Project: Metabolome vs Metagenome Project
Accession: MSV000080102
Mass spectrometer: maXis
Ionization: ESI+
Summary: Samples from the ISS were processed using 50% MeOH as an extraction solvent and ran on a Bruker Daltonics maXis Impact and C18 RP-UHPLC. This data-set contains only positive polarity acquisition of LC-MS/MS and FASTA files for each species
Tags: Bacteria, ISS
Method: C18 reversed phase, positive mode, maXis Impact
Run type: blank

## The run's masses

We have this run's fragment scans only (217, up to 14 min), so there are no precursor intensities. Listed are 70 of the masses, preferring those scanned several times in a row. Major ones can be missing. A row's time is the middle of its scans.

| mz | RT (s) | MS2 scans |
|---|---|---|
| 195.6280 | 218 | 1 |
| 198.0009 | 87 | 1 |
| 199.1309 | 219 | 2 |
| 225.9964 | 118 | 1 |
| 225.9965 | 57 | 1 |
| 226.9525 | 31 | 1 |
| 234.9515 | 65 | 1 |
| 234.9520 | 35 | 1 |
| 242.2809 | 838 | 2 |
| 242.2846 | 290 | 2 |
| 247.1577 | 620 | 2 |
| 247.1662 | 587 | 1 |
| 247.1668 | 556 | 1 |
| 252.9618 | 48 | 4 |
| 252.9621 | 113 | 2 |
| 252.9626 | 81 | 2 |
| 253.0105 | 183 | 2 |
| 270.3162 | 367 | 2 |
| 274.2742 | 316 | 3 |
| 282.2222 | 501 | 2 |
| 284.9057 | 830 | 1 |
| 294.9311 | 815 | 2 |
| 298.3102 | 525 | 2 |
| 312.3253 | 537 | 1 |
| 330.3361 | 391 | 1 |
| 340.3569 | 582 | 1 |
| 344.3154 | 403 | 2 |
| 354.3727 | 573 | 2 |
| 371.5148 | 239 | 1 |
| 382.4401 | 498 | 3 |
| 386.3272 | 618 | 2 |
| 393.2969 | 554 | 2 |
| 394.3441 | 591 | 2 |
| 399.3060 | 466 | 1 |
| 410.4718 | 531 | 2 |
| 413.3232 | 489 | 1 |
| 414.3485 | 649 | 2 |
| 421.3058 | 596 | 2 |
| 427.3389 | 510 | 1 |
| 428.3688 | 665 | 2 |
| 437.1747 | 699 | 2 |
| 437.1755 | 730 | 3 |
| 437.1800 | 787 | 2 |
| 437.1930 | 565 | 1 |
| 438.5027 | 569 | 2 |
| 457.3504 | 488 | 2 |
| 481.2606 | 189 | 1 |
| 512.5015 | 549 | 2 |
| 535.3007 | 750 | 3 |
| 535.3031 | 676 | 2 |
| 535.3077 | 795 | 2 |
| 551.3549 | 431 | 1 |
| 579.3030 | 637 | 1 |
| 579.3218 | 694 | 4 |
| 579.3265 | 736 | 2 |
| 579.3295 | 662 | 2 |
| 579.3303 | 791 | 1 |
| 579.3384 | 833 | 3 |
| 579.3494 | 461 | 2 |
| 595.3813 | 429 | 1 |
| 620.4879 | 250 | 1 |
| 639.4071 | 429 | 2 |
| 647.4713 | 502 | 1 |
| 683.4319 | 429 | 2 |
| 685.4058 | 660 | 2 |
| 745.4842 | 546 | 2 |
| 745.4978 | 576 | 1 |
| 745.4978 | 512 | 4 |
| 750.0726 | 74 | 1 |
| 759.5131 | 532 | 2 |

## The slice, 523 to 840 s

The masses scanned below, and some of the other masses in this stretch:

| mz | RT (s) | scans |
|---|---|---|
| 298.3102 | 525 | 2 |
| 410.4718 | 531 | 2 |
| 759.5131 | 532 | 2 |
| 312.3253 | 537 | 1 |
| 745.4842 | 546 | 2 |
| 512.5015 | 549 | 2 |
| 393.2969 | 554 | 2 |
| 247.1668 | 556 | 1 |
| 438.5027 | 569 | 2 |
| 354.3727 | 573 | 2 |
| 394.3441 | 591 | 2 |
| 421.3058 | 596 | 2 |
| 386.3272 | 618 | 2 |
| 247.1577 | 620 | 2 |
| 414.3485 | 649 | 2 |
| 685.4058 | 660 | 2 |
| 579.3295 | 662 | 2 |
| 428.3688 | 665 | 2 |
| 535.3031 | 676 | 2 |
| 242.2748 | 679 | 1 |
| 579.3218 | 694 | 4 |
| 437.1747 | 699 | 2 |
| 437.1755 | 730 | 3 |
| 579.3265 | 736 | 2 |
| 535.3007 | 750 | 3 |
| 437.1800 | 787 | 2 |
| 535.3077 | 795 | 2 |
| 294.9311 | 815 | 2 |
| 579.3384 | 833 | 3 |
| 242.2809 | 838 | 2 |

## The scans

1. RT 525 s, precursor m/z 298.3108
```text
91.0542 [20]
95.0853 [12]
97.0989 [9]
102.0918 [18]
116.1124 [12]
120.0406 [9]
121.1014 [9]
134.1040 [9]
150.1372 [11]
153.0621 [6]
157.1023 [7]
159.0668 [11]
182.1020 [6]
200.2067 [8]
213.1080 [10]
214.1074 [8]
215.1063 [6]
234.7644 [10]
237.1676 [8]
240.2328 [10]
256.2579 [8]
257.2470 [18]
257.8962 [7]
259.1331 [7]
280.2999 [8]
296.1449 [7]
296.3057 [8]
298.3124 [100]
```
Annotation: Losses from the precursor: H2O to 280.2999.

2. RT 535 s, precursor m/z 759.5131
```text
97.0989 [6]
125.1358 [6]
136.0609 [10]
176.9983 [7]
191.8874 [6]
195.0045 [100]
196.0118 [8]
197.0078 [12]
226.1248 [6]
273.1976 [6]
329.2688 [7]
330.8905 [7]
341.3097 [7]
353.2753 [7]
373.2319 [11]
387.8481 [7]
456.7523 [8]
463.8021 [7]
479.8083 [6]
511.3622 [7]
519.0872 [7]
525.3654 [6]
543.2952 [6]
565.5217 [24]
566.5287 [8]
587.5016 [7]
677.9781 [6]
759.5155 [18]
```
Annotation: Best ion formula, uncertain: C39H77NaO10P+.
Annotated peaks: 329.2688 = C19H37O4+ | 565.5217 = C36H69O4+ | 759.5155 = C39H77NaO10P+ (precursor)

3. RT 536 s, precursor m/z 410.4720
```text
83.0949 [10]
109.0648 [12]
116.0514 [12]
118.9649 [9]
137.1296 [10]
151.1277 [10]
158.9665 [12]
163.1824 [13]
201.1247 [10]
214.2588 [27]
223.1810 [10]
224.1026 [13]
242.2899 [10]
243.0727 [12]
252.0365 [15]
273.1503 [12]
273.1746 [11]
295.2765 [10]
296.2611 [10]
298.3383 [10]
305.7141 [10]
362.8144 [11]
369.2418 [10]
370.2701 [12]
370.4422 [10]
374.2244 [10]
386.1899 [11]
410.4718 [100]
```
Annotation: Best ion formula, uncertain: C28H60N+. This scan alone may not settle the call. Much of the strong signal is not assigned to this ion.

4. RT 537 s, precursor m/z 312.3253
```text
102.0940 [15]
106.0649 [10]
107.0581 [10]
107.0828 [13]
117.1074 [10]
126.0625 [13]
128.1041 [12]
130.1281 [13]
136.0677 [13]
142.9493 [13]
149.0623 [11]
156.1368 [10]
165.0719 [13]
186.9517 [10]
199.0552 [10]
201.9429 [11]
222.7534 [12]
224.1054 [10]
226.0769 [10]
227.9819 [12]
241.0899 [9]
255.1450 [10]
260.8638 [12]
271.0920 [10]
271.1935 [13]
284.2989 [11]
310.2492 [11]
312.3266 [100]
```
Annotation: Best ion formula, uncertain: C20H42NO+. The call may need more than this one scan. Much of the strong signal is not assigned to this ion.

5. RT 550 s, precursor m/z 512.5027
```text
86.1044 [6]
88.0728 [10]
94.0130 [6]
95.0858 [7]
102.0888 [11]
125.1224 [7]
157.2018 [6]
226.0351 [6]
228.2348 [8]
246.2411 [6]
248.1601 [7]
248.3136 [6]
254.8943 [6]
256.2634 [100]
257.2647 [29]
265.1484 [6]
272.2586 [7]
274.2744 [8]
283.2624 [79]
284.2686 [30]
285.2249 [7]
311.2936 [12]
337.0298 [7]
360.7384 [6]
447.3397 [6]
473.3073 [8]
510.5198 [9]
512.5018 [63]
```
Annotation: Ion formula C32H66NO3+; adduct and structure open. This scan alone may not settle the call.
Annotated peaks: 95.0858 = C7H11+ | 246.2411 = C14H32NO2+ | 256.2634 = C16H34NO+ | 272.2586 = C16H34NO2+ | 274.2744 = C16H36NO2+ | 283.2624 = C18H35O2+ | 311.2936 = C20H39O2+ | 512.5018 = C32H66NO3+ (precursor)

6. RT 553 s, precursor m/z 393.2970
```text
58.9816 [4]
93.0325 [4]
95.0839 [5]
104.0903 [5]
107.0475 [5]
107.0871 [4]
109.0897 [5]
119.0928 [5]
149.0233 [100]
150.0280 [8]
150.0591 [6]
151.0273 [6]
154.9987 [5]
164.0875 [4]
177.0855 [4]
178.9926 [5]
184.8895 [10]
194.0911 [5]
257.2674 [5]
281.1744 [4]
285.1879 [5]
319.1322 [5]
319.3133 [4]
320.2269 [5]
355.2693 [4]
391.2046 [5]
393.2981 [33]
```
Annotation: Best ion formula, uncertain: C22H42NaO4+.

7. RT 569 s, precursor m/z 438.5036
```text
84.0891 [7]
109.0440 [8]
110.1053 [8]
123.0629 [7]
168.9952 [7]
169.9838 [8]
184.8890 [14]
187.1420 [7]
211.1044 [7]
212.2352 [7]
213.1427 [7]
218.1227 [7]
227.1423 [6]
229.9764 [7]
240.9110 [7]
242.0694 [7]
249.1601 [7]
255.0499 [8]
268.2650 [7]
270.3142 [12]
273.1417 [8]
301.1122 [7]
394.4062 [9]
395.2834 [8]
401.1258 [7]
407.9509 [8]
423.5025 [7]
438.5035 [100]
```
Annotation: Best ion formula, uncertain: C30H64N+.

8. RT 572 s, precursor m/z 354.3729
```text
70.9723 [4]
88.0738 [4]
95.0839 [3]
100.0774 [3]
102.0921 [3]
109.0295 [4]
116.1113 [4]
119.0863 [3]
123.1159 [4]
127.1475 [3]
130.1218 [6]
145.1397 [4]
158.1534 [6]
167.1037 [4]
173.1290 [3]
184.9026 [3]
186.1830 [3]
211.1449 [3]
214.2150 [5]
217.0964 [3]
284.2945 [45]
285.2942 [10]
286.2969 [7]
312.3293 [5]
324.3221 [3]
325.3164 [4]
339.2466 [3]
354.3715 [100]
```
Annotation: Likely formula C23H47NO ([M+H]+, ion C23H48NO+).
Annotated peaks: 102.0921 = C5H12NO+ | 123.1159 = C9H15+ | 127.1475 = C9H19+ | 130.1218 = C7H16NO+ | 158.1534 = C9H20NO+ | 214.2150 = C13H28NO+ | 284.2945 = C18H38NO+ loss of C5H10

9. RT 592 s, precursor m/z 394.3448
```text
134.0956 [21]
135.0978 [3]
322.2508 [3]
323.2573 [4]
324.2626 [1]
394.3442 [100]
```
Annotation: [M+H]+ of C28H43N, probably DODPA, CC(C)(C)CC(C)(C)c1ccc(Nc2ccc(C(C)(C)CC(C)(C)C)cc2)cc1. Likely class: Benzene and substituted derivatives.
Annotated peaks: 134.0956 = C9H12N+ | 322.2508 = C23H32N+ (*C(C)(C)c1ccc(Nc2ccc(C(C)(C)CC(C)(C)C)cc2)cc1) | 394.3442 = C28H44N+ (precursor)
Ranked candidates for C28H43N [M+H]+: DODPA, CC(C)(C)CC(C)(C)c1ccc(Nc2ccc(C(C)(C)CC(C)(C)C)cc2)cc1, p=0.71 | CCCCCC(C)(C)c1ccc(Nc2ccc(C(C)(C)CCCCC)cc2)cc1, p=0.12 | CCC(C)(C)C(C)(C)c1ccc(Nc2ccc(C(C)(C)C(C)(C)CC)cc2)cc1, p=0.04 | none of these, p=0.13

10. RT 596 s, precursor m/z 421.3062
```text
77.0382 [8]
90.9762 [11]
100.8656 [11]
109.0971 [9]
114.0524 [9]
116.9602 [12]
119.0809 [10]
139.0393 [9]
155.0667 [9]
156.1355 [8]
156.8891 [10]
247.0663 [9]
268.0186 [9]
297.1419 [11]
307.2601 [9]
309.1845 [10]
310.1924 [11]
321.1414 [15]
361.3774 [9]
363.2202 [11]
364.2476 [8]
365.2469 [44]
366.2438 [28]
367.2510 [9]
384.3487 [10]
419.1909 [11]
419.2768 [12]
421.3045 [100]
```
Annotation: No annotation.

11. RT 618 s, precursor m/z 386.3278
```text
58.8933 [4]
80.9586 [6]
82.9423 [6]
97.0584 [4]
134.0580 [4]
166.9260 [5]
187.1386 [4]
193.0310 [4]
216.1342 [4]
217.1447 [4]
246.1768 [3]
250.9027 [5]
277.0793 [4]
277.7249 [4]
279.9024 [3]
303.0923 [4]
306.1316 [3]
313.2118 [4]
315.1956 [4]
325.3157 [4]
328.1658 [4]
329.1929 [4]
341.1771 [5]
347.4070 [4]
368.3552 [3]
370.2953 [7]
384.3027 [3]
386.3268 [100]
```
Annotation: Best ion formula, uncertain: C22H44NO4+. This scan alone may not settle the call.

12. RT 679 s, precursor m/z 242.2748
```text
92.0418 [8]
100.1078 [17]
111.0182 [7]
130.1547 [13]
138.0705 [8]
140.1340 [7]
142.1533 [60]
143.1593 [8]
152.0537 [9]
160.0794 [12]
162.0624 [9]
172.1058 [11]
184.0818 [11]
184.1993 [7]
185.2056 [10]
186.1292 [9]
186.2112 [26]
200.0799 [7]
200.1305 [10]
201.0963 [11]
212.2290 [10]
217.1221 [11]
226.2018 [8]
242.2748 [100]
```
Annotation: Losses from the precursor: C4H8 to 186.2112.

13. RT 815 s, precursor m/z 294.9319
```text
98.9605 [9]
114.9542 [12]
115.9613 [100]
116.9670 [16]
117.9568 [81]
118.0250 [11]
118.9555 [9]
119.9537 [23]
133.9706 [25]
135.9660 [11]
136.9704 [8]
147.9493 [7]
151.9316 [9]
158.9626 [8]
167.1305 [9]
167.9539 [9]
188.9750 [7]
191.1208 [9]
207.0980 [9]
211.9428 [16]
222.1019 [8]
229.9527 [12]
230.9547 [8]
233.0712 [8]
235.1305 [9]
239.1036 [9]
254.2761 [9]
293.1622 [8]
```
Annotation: Reads as inorganic or metal-containing ion.

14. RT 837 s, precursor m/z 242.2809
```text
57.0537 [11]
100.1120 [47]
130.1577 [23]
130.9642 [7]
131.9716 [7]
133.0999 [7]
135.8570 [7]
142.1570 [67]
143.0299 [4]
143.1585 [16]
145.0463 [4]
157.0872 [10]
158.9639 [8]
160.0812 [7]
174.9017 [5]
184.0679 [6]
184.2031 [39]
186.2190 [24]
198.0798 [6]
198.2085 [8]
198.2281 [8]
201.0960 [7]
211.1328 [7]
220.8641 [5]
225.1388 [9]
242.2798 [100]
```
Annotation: Losses from the precursor: C4H8 to 186.2190.

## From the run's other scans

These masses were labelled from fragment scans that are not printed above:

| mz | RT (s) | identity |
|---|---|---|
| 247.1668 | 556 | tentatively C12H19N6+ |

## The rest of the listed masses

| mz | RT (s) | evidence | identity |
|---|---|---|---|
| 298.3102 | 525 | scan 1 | unknown |
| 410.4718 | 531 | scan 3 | tentatively C28H60N+ (the spectrum may be mixed) |
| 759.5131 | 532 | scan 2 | tentatively C39H77NaO10P+ |
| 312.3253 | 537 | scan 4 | tentatively C20H42NO+ (the spectrum may be mixed) |
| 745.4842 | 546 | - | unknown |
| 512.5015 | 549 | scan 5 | probably C32H66NO3+ |
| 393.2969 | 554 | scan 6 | tentatively C22H42NaO4+ |
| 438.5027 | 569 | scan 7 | tentatively C30H64N+ |
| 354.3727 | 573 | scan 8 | probably C23H47NO [M+H]+ |
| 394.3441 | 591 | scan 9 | likely DODPA, C28H43N [M+H]+, usually a lab contaminant |
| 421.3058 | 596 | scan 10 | unknown |
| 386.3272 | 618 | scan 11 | tentatively C22H44NO4+ |
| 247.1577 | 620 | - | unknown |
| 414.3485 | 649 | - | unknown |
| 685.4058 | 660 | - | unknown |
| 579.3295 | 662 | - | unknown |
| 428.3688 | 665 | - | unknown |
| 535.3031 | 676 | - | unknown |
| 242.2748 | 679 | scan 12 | unknown |
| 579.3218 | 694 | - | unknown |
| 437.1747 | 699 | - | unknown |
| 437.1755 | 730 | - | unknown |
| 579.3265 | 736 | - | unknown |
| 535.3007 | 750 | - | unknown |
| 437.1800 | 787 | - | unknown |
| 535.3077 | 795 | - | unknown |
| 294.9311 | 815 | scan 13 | probably an inorganic or metal-containing ion |
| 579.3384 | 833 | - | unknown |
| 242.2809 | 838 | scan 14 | unknown |